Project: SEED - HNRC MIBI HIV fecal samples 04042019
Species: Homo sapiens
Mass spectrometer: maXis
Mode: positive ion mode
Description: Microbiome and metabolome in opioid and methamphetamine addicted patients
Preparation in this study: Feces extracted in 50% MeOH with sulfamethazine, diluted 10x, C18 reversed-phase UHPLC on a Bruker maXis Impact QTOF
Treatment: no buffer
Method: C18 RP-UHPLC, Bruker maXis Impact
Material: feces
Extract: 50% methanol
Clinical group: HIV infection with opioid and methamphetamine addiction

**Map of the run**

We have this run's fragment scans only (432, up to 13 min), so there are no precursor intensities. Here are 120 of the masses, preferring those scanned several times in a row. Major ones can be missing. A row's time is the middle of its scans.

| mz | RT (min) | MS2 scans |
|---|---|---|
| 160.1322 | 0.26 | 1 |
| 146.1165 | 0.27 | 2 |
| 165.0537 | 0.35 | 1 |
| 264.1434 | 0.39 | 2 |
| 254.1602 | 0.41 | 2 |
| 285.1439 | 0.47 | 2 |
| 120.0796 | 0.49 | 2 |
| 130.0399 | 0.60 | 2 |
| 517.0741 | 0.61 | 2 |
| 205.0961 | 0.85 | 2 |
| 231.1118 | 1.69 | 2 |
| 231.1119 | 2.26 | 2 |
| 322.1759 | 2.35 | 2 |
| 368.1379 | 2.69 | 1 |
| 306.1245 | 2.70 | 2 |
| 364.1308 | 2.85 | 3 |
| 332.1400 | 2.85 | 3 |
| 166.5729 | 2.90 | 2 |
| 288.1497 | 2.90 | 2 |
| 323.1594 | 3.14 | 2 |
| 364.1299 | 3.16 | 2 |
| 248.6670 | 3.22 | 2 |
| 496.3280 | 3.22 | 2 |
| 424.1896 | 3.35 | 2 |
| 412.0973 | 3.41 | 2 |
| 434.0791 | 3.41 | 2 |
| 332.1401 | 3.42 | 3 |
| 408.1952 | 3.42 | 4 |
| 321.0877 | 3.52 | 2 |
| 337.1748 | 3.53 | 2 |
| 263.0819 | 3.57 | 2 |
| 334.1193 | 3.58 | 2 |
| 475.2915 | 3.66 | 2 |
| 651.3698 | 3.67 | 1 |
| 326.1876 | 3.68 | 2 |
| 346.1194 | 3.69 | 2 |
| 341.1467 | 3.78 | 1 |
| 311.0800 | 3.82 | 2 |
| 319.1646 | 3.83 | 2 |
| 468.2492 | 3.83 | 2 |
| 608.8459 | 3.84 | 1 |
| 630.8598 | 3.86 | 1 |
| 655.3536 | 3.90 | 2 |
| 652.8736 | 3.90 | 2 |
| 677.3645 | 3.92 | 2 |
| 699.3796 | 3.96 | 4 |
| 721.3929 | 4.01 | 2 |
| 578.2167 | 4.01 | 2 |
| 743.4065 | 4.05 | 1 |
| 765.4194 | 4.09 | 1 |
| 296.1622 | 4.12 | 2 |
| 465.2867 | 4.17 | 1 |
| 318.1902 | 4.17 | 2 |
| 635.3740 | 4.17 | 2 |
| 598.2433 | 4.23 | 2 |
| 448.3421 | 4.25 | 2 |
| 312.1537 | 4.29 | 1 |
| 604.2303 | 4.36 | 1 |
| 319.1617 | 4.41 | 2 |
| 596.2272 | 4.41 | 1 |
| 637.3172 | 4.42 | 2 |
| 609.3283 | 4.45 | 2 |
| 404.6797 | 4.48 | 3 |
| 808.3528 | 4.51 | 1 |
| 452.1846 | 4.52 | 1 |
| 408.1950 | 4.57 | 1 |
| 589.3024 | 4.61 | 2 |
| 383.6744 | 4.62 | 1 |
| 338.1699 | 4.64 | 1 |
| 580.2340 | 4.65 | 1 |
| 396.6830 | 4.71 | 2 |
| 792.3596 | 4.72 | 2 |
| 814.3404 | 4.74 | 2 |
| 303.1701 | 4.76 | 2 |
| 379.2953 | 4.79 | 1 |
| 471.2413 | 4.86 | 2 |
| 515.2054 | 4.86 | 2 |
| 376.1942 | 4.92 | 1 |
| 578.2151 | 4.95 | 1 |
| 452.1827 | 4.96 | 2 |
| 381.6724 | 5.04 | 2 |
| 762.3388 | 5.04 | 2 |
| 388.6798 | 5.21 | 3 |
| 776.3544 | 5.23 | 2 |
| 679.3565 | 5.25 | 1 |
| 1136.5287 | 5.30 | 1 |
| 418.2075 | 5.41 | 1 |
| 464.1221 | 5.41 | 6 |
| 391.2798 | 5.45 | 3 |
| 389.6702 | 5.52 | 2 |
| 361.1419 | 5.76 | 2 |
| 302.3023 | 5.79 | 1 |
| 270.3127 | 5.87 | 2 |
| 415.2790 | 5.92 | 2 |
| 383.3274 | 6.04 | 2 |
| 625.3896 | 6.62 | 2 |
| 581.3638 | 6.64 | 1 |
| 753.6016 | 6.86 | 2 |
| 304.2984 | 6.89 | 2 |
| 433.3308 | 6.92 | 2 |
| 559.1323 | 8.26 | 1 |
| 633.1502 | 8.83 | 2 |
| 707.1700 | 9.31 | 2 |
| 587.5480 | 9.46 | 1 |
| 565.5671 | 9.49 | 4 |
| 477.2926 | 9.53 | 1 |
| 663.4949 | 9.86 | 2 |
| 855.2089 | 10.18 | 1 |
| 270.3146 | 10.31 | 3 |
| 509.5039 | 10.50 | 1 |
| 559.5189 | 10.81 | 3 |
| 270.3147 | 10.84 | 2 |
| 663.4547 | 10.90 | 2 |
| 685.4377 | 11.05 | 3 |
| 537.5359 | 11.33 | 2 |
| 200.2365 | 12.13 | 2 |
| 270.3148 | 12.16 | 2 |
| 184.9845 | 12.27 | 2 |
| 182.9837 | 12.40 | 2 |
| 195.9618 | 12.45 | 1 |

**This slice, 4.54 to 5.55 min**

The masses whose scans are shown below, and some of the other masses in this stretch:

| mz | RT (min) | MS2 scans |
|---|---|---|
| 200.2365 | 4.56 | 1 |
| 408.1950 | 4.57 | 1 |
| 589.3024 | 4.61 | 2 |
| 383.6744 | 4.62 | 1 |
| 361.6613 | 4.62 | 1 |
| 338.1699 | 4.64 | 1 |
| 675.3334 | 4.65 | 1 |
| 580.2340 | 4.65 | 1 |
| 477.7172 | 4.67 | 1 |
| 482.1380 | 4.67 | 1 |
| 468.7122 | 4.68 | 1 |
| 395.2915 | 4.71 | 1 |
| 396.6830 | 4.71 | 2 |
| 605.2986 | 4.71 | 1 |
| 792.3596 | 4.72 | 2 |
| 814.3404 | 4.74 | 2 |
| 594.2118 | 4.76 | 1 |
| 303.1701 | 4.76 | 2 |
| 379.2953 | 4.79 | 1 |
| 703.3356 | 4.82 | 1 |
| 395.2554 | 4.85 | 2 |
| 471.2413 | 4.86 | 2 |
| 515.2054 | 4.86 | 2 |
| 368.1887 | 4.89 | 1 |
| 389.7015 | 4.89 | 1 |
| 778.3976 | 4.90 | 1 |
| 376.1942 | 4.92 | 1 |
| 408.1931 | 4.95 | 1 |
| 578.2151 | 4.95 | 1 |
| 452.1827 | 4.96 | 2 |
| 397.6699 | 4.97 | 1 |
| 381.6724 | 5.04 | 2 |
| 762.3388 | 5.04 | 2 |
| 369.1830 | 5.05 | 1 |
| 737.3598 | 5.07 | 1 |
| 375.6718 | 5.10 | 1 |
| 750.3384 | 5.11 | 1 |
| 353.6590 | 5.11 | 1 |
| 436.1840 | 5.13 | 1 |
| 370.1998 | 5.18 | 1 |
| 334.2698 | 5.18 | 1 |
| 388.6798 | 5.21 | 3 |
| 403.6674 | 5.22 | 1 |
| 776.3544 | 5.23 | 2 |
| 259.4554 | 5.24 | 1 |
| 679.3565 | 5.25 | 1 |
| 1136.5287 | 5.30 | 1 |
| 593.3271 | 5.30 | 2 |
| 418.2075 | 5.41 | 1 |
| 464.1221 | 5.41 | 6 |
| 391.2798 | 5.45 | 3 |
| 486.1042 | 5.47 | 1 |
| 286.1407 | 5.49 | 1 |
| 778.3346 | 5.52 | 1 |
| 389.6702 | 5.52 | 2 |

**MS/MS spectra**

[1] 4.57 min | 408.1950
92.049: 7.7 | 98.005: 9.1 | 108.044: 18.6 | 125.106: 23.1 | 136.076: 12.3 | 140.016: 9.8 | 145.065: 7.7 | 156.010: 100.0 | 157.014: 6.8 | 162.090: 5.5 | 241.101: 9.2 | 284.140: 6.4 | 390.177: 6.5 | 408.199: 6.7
Ion C20H30N3O4S+, likely [M+H]+ of C20H29N3O4S; structure open. Class: Benzene and substituted derivatives.
Assigned peaks: m/z 92.049 C6H6N+ | m/z 98.005 C4H4NS+ | m/z 108.044 C6H6NO+ | m/z 125.106 C7H13N2+ | m/z 140.016 C6H6NOS+ | m/z 156.010 C6H6NO2S+ | m/z 162.090 C10H12NO+ | m/z 241.101 C16H17S+ | m/z 284.140 C13H22N3O2S+
Ranked candidates for C20H29N3O4S [M+H]+: CC(C)CN(CC(O)C(N)C(O)c1ccccc1)S(=O)(=O)c1ccc(N)cc1 (in silico) 6% | CC(C)(O)CN(CC(O)C(N)Cc1ccccc1)S(=O)(=O)c1ccc(N)cc1 6% | CC(C)CN(CC(O)C(N)Cc1cccc(O)c1)S(=O)(=O)c1ccc(N)cc1 (in silico) 5% | CC(C)CN(CC(O)C(N)Cc1ccccc1O)S(=O)(=O)c1ccc(N)cc1 (in silico) 4% | other 79%

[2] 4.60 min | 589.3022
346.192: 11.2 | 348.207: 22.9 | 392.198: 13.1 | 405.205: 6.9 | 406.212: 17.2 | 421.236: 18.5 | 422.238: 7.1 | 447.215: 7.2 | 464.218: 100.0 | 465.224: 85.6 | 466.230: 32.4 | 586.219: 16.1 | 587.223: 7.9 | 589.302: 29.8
Ion C33H41N4O6+, likely [M+H]+ of C33H40N4O6; structure open. Class: Tetrapyrroles and derivatives.
Assigned peaks: m/z 346.192 C24H26O2+• | m/z 348.207 C24H28O2+• | m/z 392.198 C28H26NO+ | m/z 406.212 C29H28NO+ | m/z 464.218 C31H30NO3+ | m/z 465.224 C28H33O6+ | m/z 589.302 C33H41N4O6+ precursor
Ranked candidates for C33H40N4O6 [M+H]+: CC=C1C(=CC2=NC(=Cc3[nH]c(CC4NC(=O)C(CC)=C4C)c(C)c3CCC(=O)O)C(CCC(=O)O)=C2C)NC(=O)C1C (in silico) 13% | other 87%

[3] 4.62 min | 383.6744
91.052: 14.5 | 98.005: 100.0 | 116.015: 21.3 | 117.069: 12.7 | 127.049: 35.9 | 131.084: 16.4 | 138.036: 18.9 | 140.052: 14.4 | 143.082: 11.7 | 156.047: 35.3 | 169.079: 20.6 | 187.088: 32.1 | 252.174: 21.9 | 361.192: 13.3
Fragments with one fitting formula: 131.084 C10H11+, 117.069 C9H9+.

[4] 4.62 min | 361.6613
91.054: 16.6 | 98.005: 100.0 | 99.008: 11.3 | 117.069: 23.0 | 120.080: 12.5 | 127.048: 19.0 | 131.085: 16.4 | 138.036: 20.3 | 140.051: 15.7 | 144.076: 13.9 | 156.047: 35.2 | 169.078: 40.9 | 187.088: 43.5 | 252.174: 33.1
Fragments with one fitting formula: 131.085 C10H11+, 120.080 C8H10N+, 117.069 C9H9+, 91.054 C7H7+.

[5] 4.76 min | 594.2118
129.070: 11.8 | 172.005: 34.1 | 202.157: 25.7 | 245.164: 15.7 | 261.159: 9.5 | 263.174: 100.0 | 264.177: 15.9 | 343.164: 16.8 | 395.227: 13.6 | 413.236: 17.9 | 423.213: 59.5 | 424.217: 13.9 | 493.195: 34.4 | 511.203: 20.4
Fragments with one fitting formula: 129.070 C10H9+.

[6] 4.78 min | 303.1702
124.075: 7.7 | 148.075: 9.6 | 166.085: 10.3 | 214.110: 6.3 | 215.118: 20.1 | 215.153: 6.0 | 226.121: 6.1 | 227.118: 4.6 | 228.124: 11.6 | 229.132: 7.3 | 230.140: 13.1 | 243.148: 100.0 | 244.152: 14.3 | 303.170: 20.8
Tentatively CCC1=C(C)C(=O)NC1=Cc1[nH]c(C)c(CCC(=O)O)c1C or a related isomer (C17H22N2O3, [M+H]+). Class: Tetrapyrroles and derivatives.
Assigned peaks: m/z 124.075 C7H10NO+ | m/z 148.075 C9H10NO+ | m/z 166.085 C9H12NO2+ | m/z 215.153 C14H19N2+ | m/z 226.121 C15H16NO+ | m/z 228.124 C14H16N2O+• | m/z 229.132 C14H17N2O+ | m/z 230.140 C14H18N2O+• | m/z 243.148 C15H19N2O+ | m/z 303.170 C17H23N2O3+ precursor
Ranked candidates for C17H22N2O3 [M+H]+: CCC1=C(C)C(=O)NC1=Cc1[nH]c(C)c(CCC(=O)O)c1C 20% | CCC1=C(CC)C(=Cc2[nH]cc(CCC(=O)O)c2C)NC1=O 4% | CCC1=C(C)C(=O)NC1=Cc1cc(C)c(CCCC(=O)O)[nH]1 3% | other 73%

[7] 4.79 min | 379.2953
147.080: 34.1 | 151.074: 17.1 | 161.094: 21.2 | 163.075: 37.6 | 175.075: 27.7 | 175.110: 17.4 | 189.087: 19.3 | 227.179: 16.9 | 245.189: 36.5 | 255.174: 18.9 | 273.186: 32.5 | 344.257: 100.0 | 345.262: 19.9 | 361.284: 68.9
Tentative composition C22H39N2O3+.
Assigned peaks: m/z 147.080 C10H11O+ | m/z 151.074 C9H11O2+ | m/z 161.094 C11H13O+ | m/z 163.075 C10H11O2+ | m/z 175.075 C11H11O2+ | m/z 175.110 C12H15O+ | m/z 245.189 C17H25O+ | m/z 344.257 C22H34NO2+ | m/z 361.284 C22H37N2O2+

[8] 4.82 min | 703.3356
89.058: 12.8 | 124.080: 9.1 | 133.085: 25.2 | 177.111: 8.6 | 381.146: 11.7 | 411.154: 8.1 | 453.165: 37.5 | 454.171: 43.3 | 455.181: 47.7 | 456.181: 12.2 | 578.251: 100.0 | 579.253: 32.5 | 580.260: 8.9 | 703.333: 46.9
Fragments with one fitting formula: 133.085 C6H13O3+, 89.058 C4H9O2+.

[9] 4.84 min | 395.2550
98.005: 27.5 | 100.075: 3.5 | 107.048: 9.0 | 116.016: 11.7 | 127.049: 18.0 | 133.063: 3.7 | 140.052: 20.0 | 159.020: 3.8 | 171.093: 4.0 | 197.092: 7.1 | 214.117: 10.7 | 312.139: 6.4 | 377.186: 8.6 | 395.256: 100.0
Fragments with one fitting formula: 100.075 C5H10NO+.

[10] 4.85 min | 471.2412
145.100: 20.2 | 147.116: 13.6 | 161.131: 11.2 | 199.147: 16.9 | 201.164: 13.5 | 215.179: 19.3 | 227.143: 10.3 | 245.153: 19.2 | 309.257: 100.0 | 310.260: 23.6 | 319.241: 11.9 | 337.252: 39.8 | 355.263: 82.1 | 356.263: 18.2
Ion C24H39O7S+, likely [M+H]+ of C24H38O7S; structure open. Class: Steroids and steroid derivatives.
Assigned peaks: m/z 145.100 C11H13+ | m/z 147.116 C11H15+ | m/z 161.131 C12H17+ | m/z 199.147 C15H19+ | m/z 215.179 C16H23+ | m/z 245.153 C16H21O2+ | m/z 309.257 C20H37S+ | m/z 319.241 C21H35S+ | m/z 337.252 C21H37OS+ | m/z 355.263 C21H39O2S+
Ranked candidates for C24H38O7S [M+H]+: CC(CCC(=O)O)C1CCC2C3CCC4CC(OS(=O)(=O)O)CCC4(C)C3CC(=O)C12C (in silico) 13% | other 87%

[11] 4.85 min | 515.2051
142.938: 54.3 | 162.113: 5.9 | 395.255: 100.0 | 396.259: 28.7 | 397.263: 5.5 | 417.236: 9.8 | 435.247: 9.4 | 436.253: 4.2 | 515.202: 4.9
Elutes with scan 10, and together they fit one molecule, C24H38O7S, as [M+H]+ there and [M+2Na-H]+ here. From this scan alone: Tentative composition C29H33ClN2NaO3+. Another ion of the same compound would help confirm this. Some main peaks are unassigned, so the spectrum may be mixed.

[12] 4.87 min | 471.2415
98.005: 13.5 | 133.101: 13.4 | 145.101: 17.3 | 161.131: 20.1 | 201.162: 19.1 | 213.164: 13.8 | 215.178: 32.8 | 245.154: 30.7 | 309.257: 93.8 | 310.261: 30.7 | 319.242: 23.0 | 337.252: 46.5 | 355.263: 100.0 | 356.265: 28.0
Ion C24H39O7S+, likely [M+H]+ of C24H38O7S; structure open. Class: Steroids and steroid derivatives.
Assigned peaks: m/z 133.101 C10H13+ | m/z 145.101 C11H13+ | m/z 161.131 C12H17+ | m/z 201.162 C15H21+ | m/z 213.164 C13H25S+ | m/z 215.178 C16H23+ | m/z 245.154 C13H25O2S+ | m/z 319.242 C21H35S+ | m/z 337.252 C21H37OS+ | m/z 355.263 C21H39O2S+
Ranked candidates for C24H38O7S [M+H]+: CC(CCC(=O)O)C1CCC2C3CCC4CC(OS(=O)(=O)O)CCC4(C)C3CC(=O)C12C (in silico) 13% | other 87%

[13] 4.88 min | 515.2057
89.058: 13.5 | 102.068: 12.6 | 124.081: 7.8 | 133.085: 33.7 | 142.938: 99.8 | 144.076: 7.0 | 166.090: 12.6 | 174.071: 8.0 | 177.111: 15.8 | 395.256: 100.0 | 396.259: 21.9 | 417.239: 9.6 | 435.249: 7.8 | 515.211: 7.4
Comes out with scan 10, and together they fit one molecule, C24H38O7S, as [M+H]+ there and [M+2Na-H]+ here. Going by this scan only: Fragments with one fitting formula: 133.085 C6H13O3+, 89.058 C4H9O2+.

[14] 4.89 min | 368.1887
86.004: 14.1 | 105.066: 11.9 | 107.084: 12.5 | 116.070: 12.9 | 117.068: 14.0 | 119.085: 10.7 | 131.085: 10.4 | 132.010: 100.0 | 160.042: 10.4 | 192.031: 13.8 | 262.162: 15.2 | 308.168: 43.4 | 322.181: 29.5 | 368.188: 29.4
Ion C19H30NO4S+, likely [M+H]+ of C19H29NO4S; structure open.
Assigned peaks: m/z 107.084 C8H11+ | m/z 116.070 C5H10NO2+ | m/z 117.068 C9H9+ | m/z 119.085 C9H11+ | m/z 131.085 C10H11+ | m/z 132.010 C4H6NO2S+ | m/z 192.031 C6H10NO4S+ | m/z 262.162 C16H24NS+ | m/z 322.181 C18H28NO2S+ | m/z 368.188 C19H30NO4S+ precursor

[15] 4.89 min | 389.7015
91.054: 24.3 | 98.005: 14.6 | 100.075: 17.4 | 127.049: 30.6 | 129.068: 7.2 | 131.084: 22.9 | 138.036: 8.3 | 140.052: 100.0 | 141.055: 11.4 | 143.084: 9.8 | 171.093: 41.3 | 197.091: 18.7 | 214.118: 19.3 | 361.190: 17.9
Fragments with one fitting formula: 143.084 C11H11+, 131.084 C10H11+, 91.054 C7H7+.

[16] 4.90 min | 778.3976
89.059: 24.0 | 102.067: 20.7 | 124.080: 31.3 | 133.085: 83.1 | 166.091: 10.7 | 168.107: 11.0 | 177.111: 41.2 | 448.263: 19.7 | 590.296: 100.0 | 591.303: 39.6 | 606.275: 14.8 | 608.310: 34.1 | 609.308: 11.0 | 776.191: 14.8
Fragments with one fitting formula: 133.085 C6H13O3+, 89.059 C4H9O2+.

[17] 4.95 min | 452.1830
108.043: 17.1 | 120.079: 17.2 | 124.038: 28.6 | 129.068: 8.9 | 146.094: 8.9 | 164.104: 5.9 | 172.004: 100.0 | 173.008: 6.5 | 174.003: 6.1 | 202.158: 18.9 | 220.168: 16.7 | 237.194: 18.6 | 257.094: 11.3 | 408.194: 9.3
Tentative composition C21H30N3O6S+. Class: Benzene and substituted derivatives.
Assigned peaks: m/z 108.043 C6H6NO+ | m/z 120.079 C8H10N+ | m/z 124.038 C6H6NO2+ | m/z 129.068 C10H9+ | m/z 146.094 C10H12N+ | m/z 172.004 C6H6NO3S+ | m/z 174.003 C5H4NO6+ | m/z 202.158 C14H20N+ | m/z 220.168 C14H22NO+ | m/z 237.194 C14H25N2O+ | m/z 408.194 C20H30N3O4S+

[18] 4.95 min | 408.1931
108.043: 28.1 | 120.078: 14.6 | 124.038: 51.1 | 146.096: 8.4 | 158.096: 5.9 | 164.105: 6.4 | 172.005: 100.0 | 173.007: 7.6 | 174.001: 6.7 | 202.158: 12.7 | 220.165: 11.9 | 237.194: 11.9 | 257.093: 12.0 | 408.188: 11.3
Tentatively CC(C)CN(CC(O)C(N)Cc1ccccc1)S(=O)(=O)c1ccc(N)c(O)c1 or a related isomer (C20H29N3O4S, [M+H]+). Class: Benzene and substituted derivatives.
Assigned peaks: m/z 108.043 C6H6NO+ | m/z 124.038 C6H6NO2+ | m/z 146.096 C10H12N+ | m/z 158.096 C11H12N+ | m/z 164.105 C10H14NO+ | m/z 172.005 C6H6NO3S+ | m/z 202.158 C14H20N+ | m/z 237.194 C14H25N2O+ | m/z 257.093 C11H17N2O3S+ | m/z 408.188 C20H30N3O4S+ precursor
Ranked candidates for C20H29N3O4S [M+H]+: CC(C)CN(CC(O)C(N)Cc1ccccc1)S(=O)(=O)c1ccc(N)c(O)c1 27% | CC(C)CN(CC(O)C(N)Cc1ccccc1)S(=O)(=O)c1ccc(O)c(N)c1 11% | CC(C)CN(CC(O)C(N)Cc1ccccc1)S(=O)(=O)c1ccc(NO)cc1 4% | other 58%

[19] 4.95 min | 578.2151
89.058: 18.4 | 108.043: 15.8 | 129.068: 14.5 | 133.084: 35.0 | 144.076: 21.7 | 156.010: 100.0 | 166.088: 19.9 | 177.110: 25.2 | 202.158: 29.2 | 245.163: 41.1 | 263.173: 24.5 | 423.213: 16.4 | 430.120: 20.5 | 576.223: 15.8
Fragments with one fitting formula: 129.068 C10H9+, 89.058 C4H9O2+.

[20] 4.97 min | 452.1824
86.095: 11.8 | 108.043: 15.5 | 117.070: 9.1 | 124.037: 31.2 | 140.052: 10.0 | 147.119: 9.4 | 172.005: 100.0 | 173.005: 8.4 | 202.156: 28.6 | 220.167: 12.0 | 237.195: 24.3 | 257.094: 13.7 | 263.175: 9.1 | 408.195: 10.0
Tentative composition C21H30N3O6S+.
Assigned peaks: m/z 86.095 C5H12N+ | m/z 108.043 C6H6NO+ | m/z 117.070 C9H9+ | m/z 124.037 C6H6NO2+ | m/z 140.052 C7H10NS+ | m/z 147.119 C8H19S+ | m/z 172.005 C6H6NO3S+ | m/z 220.167 C14H22NO+ | m/z 237.195 C14H25N2O+

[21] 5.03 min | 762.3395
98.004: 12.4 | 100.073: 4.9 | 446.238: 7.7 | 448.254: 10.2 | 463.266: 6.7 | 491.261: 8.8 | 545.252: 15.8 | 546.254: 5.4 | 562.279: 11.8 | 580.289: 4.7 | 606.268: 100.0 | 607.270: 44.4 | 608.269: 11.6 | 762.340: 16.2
Ion C39H52N7O5S2+, likely [M+H]+ of C39H51N7O5S2; structure open.
Ranked candidates for C39H51N7O5S2 [M+H]+: CC(C)c1nc(CNC(=O)NC(CCN2CCOCC2)C(=O)NC(CCC(Cc2ccccc2)NC(=O)OCc2cncs2)Cc2ccccc2)cs1 (in silico) 12% | CCc1nc(CN(C)C(=O)NC(CCN2CCOCC2)C(=O)NC(CCC(Cc2ccccc2)NC(=O)OCc2cncs2)Cc2ccccc2)cs1 (in silico) 7% | other 81%

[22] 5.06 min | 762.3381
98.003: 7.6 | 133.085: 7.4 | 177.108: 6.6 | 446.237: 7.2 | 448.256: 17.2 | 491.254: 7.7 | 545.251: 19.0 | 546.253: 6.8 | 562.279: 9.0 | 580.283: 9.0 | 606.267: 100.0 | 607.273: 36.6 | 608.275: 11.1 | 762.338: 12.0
Ion C39H52N7O5S2+, likely [M+H]+ of C39H51N7O5S2; structure open. Class: Carboxylic acids and derivatives.
Ranked candidates for C39H51N7O5S2 [M+H]+: CC(C)c1nc(CNC(=O)NC(CCN2CCOCC2)C(=O)NC(CCC(Cc2ccccc2)NC(=O)OCc2cncs2)Cc2ccccc2)cs1 (in silico) 12% | CCc1nc(CN(C)C(=O)NC(CCN2CCOCC2)C(=O)NC(CCC(Cc2ccccc2)NC(=O)OCc2cncs2)Cc2ccccc2)cs1 (in silico) 7% | other 81%

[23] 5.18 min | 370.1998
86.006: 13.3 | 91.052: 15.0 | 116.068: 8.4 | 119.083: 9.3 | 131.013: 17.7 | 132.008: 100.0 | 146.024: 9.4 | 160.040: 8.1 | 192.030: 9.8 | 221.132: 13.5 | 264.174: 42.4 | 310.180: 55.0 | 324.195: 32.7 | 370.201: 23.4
Not annotated.

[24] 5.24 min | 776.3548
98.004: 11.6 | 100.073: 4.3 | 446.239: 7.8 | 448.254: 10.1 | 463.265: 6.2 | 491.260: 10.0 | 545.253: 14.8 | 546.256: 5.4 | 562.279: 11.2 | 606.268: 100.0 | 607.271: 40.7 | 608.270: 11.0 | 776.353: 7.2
[M+H]+ of C40H53N7O5S2, probably Cobicistat, CC(C)c1nc(CN(C)C(=O)NC(CCN2CCOCC2)C(=O)NC(CCC(Cc2ccccc2)NC(=O)OCc2cncs2)Cc2ccccc2)cs1. Class: Carboxylic acids and derivatives. A better scan would help confirm this.
Ranked candidates for C40H53N7O5S2 [M+H]+: Cobicistat, CC(C)c1nc(CN(C)C(=O)NC(CCN2CCOCC2)C(=O)NC(CCC(Cc2ccccc2)NC(=O)OCc2cncs2)Cc2ccccc2)cs1 84% | other 16%

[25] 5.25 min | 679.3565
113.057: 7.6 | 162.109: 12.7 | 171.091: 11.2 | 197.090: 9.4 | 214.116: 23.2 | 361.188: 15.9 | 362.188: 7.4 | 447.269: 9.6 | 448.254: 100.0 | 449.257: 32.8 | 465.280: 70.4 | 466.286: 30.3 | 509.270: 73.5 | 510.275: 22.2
Tentatively CC(C)c1nc(CN(C)C(=O)NC(CCN2CCOCC2)C(=O)NC(CCC(Cc2ccccc2)NC(=O)O)Cc2ccccc2)cs1 or a related isomer (C36H50N6O5S, [M+H]+). Class: Carboxylic acids and derivatives.
Assigned peaks: m/z 171.091 C11H11N2+ | m/z 197.090 C9H13N2O3+ | m/z 214.116 C9H16N3O3+ | m/z 466.286 C28H40N3OS+
Ranked candidates for C36H50N6O5S [M+H]+: CC(C)c1nc(CN(C)C(=O)NC(CCN2CCOCC2)C(=O)NC(CCC(Cc2ccccc2)NC(=O)O)Cc2ccccc2)cs1 39% | other 61%

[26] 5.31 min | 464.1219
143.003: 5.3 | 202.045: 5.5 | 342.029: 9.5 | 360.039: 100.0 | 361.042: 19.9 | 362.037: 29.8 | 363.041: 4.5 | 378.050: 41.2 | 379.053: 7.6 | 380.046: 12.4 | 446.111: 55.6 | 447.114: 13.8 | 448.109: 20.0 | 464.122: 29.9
Ion C23H24ClFNO6+, likely [M+H]+ of C23H23ClFNO6; structure open. Class: Quinolines and derivatives. A better scan would help confirm this.
Assigned peaks: m/z 202.045 C5H13ClNO5+ | m/z 360.039 C18H12ClFNO4+ | m/z 378.050 C18H14ClFNO5+ | m/z 380.046 C21H12ClFNO3+ | m/z 446.111 C23H22ClFNO5+ | m/z 464.122 C23H24ClFNO6+ precursor
Ranked candidates for C23H23ClFNO6 [M+H]+: COc1cc2c(cc1C(O)c1cccc(Cl)c1F)c(=O)c(C(=O)O)cn2C(CO)C(C)C 24% | COc1cc2c(cc1Cc1ccc(O)c(Cl)c1F)c(=O)c(C(=O)O)cn2C(CO)C(C)C 18% | COc1cc2c(cc1Cc1cccc(Cl)c1F)c(O)c(C(=O)O)c(=O)n2C(CO)C(C)C 3% | other 55%

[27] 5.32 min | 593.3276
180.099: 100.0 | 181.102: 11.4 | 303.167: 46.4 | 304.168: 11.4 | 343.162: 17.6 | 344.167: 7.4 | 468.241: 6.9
Tentatively Urobilinogen, CCC1=C(C)C(Cc2[nH]c(Cc3[nH]c(CC4NC(=O)C(C)=C4CC)c(C)c3CCC(=O)O)c(CCC(=O)O)c2C)NC1=O (C33H44N4O6, [M+H]+). Class: Tetrapyrroles and derivatives.
Assigned peaks: m/z 303.167 C17H23N2O3+ | m/z 343.162 C19H23N2O4+
Ranked candidates for C33H44N4O6 [M+H]+: Urobilinogen, CCC1=C(C)C(Cc2[nH]c(Cc3[nH]c(CC4NC(=O)C(C)=C4CC)c(C)c3CCC(=O)O)c(CCC(=O)O)c2C)NC1=O 65% | CCC1=C(C)C(Cc2[nH]c(Cc3[nH]c(CC4NC(=O)C(CC)=C4C)c(C)c3CCC(=O)O)c(CCC(=O)O)c2C)NC1=O 6% | other 29%

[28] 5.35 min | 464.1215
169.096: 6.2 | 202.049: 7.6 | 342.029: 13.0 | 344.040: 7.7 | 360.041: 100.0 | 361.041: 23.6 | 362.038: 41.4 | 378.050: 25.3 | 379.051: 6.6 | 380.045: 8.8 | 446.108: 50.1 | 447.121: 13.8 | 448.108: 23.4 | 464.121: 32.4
Tentatively COc1cc2c(cc1C(O)c1cccc(Cl)c1F)c(=O)c(C(=O)O)cn2C(CO)C(C)C or a related isomer (C23H23ClFNO6, [M+H]+). Class: Quinolines and derivatives.
Assigned peaks: m/z 342.029 C15H12ClFO6+• | m/z 360.041 C18H12ClFNO4+ | m/z 361.041 C22H11ClFO2+ | m/z 362.038 C17H13ClNO6+ | m/z 378.050 C18H14ClFNO5+ | m/z 380.045 C21H12ClFNO3+ | m/z 447.121 C23H23ClFNO5+• | m/z 464.121 C23H24ClFNO6+ precursor
Ranked candidates for C23H23ClFNO6 [M+H]+: COc1cc2c(cc1C(O)c1cccc(Cl)c1F)c(=O)c(C(=O)O)cn2C(CO)C(C)C 30% | COc1cc2c(cc1Cc1ccc(O)c(Cl)c1F)c(=O)c(C(=O)O)cn2C(CO)C(C)C 22% | COc1cc2c(cc1Cc1cccc(Cl)c1F)c(O)c(C(=O)O)c(=O)n2C(CO)C(C)C 4% | other 44%

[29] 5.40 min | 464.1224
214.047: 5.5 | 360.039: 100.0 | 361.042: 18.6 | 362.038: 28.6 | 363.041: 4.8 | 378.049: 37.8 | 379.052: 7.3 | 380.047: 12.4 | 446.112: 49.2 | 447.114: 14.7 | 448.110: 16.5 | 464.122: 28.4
Ion C23H24ClFNO6+, likely [M+H]+ of C23H23ClFNO6; structure open. A better scan would help confirm this.
Assigned peaks: m/z 360.039 C18H12ClFNO4+ | m/z 362.038 C17H13ClNO6+ | m/z 378.049 C18H14ClFNO5+ | m/z 380.047 C21H12ClFNO3+ | m/z 446.112 C23H22ClFNO5+ | m/z 464.122 C23H24ClFNO6+ precursor
Ranked candidates for C23H23ClFNO6 [M+H]+: COc1cc2c(cc1C(O)c1cccc(Cl)c1F)c(=O)c(C(=O)O)cn2C(CO)C(C)C 24% | COc1cc2c(cc1Cc1ccc(O)c(Cl)c1F)c(=O)c(C(=O)O)cn2C(CO)C(C)C 18% | COc1cc2c(cc1Cc1cccc(Cl)c1F)c(O)c(C(=O)O)c(=O)n2C(CO)C(C)C 3% | other 55%

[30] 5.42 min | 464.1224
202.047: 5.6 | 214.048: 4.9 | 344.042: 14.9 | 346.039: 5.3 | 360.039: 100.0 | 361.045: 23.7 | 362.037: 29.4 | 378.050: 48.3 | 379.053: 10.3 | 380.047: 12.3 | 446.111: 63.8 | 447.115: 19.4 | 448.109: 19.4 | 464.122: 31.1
Ion C23H24ClFNO6+, likely [M+H]+ of C23H23ClFNO6; structure open. Class: Quinolines and derivatives. A better scan would help confirm this.
Assigned peaks: m/z 346.039 C21H10ClFNO+ | m/z 360.039 C18H12ClFNO4+ | m/z 378.050 C18H14ClFNO5+ | m/z 380.047 C21H12ClFNO3+ | m/z 446.111 C23H22ClFNO5+ | m/z 464.122 C23H24ClFNO6+ precursor
Ranked candidates for C23H23ClFNO6 [M+H]+: COc1cc2c(cc1Cc1cccc(Cl)c1F)c(=O)c(C(=O)O)cn2C(CO)C(C)CO (in silico) 15% | other 85%

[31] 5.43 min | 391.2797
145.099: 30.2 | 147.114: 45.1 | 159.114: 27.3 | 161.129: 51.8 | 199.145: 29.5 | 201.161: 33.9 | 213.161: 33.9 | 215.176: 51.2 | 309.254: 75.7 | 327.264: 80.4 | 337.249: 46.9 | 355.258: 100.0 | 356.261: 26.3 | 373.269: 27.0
Mass differences fit 2 H2O to 355.258, CH2O2 + H2O to 327.264. Tentative formulas, best first: C22H40NaO4+, score 0.11. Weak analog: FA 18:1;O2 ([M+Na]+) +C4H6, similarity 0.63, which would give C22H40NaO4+.

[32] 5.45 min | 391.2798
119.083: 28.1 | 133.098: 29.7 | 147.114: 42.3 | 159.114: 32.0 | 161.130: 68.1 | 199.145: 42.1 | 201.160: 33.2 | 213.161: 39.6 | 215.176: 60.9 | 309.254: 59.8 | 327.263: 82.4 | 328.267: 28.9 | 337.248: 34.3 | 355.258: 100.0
Tentative composition C24H39O4+. A better scan would help confirm this. Some main peaks are unassigned, so the spectrum may be mixed.

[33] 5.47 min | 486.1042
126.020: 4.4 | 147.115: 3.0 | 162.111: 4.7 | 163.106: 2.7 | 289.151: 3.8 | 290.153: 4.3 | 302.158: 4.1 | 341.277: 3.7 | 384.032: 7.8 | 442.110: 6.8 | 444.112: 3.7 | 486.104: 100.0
Elutes with scan 28, and together they fit one molecule, C23H23ClFNO6, as [M+H]+ there and [M+Na]+ here. That would make the ion C23H23ClFNNaO6+.

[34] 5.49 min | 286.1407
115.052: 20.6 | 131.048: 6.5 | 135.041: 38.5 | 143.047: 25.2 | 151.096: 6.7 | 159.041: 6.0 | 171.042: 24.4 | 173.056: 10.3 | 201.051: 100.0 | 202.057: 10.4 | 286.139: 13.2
Tentative composition C17H20NO3+. A better scan would help confirm this. Some main peaks are unassigned, so the spectrum may be mixed.

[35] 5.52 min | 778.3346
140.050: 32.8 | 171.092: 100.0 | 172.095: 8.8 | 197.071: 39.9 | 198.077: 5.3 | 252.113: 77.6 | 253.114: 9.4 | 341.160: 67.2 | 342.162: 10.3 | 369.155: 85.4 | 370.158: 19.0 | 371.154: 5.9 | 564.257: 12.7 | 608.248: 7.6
Tentative composition C39H52N7O6S2+. Class: Carboxylic acids and derivatives.

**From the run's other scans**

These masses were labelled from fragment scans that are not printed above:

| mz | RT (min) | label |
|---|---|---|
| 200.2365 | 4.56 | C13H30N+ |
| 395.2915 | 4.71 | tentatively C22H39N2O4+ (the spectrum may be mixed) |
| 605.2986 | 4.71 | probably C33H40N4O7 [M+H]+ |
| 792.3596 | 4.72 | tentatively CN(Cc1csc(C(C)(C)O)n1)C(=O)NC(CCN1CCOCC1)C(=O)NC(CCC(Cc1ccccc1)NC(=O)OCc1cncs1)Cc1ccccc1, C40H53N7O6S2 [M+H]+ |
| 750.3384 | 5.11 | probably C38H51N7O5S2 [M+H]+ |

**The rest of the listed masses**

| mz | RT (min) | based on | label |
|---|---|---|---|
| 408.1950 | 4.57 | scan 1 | probably C20H29N3O4S [M+H]+ |
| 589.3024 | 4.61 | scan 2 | probably C33H40N4O6 [M+H]+ |
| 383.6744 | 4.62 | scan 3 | unknown |
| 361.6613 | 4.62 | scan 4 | unknown |
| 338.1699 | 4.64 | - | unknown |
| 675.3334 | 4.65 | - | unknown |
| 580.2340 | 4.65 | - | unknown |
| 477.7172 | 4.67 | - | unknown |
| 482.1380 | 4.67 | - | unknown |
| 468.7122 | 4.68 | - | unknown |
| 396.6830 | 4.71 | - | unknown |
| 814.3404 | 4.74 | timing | probably [M+Na]+ of the molecule that gives 792.3596 (C40H53N7O6S2) |
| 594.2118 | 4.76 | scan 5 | unknown |
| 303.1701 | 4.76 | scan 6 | tentatively CCC1=C(C)C(=O)NC1=Cc1[nH]c(C)c(CCC(=O)O)c1C or an isomer, C17H22N2O3 [M+H]+ |
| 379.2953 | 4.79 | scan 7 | tentatively C22H39N2O3+ |
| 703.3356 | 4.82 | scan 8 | unknown |
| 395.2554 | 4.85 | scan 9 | unknown |
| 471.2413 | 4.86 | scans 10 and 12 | probably C24H38O7S [M+H]+ |
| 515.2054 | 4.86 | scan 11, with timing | tentatively C29H33ClN2NaO3+ (the spectrum may be mixed), though it may just be [M+2Na-H]+ of the molecule that gives 471.2413 (C24H38O7S) |
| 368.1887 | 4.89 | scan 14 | probably C19H29NO4S [M+H]+ |
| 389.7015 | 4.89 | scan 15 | unknown |
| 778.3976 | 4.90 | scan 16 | unknown |
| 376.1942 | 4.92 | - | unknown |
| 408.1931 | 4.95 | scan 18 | tentatively CC(C)CN(CC(O)C(N)Cc1ccccc1)S(=O)(=O)c1ccc(N)c(O)c1 or an isomer, C20H29N3O4S [M+H]+ |
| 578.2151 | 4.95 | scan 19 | unknown |
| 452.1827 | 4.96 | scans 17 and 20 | tentatively C21H30N3O6S+ |
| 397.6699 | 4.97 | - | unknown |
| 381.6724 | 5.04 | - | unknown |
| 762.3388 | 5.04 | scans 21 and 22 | probably C39H51N7O5S2 [M+H]+ |
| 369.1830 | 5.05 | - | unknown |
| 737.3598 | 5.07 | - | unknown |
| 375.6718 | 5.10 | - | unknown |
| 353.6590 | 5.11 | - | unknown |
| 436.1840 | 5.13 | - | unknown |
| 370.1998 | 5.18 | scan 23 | unknown |
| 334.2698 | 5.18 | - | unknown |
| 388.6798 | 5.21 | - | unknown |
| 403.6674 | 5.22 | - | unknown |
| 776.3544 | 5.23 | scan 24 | likely Cobicistat, C40H53N7O5S2 [M+H]+ |
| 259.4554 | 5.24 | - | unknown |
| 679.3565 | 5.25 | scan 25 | tentatively CC(C)c1nc(CN(C)C(=O)NC(CCN2CCOCC2)C(=O)NC(CCC(Cc2ccccc2)NC(=O)O)Cc2ccccc2)cs1 or an isomer, C36H50N6O5S [M+H]+ |
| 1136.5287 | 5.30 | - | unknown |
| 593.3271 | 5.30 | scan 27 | tentatively Urobilinogen, C33H44N4O6 [M+H]+ |
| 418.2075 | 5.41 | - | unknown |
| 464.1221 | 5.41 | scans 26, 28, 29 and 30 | tentatively COc1cc2c(cc1C(O)c1cccc(Cl)c1F)c(=O)c(C(=O)O)cn2C(CO)C(C)C or an isomer, C23H23ClFNO6 [M+H]+ |
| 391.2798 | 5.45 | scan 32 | tentatively C24H39O4+ (the spectrum may be mixed) |
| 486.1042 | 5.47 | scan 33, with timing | probably [M+Na]+ of the molecule that gives 464.1221 (C23H23ClFNO6) |
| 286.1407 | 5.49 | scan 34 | tentatively C17H20NO3+ (the spectrum may be mixed) |
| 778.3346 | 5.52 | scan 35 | tentatively C39H52N7O6S2+ |
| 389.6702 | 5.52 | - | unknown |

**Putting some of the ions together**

- At 4.72 min, 2 masses probably come from one molecule, tentatively CN(Cc1csc(C(C)(C)O)n1)C(=O)NC(CCN1CCOCC1)C(=O)NC(CCC(Cc1ccccc1)NC(=O)OCc1cncs1)Cc1ccccc1 (C40H53N7O6S2): 792.3596 [M+H]+ and 814.3404 [M+Na]+.
- At 5.41 min, 2 masses probably come from one molecule, tentatively COc1cc2c(cc1C(O)c1cccc(Cl)c1F)c(=O)c(C(=O)O)cn2C(CO)C(C)C or an isomer (C23H23ClFNO6): 464.1221 [M+H]+ and 486.1042 [M+Na]+.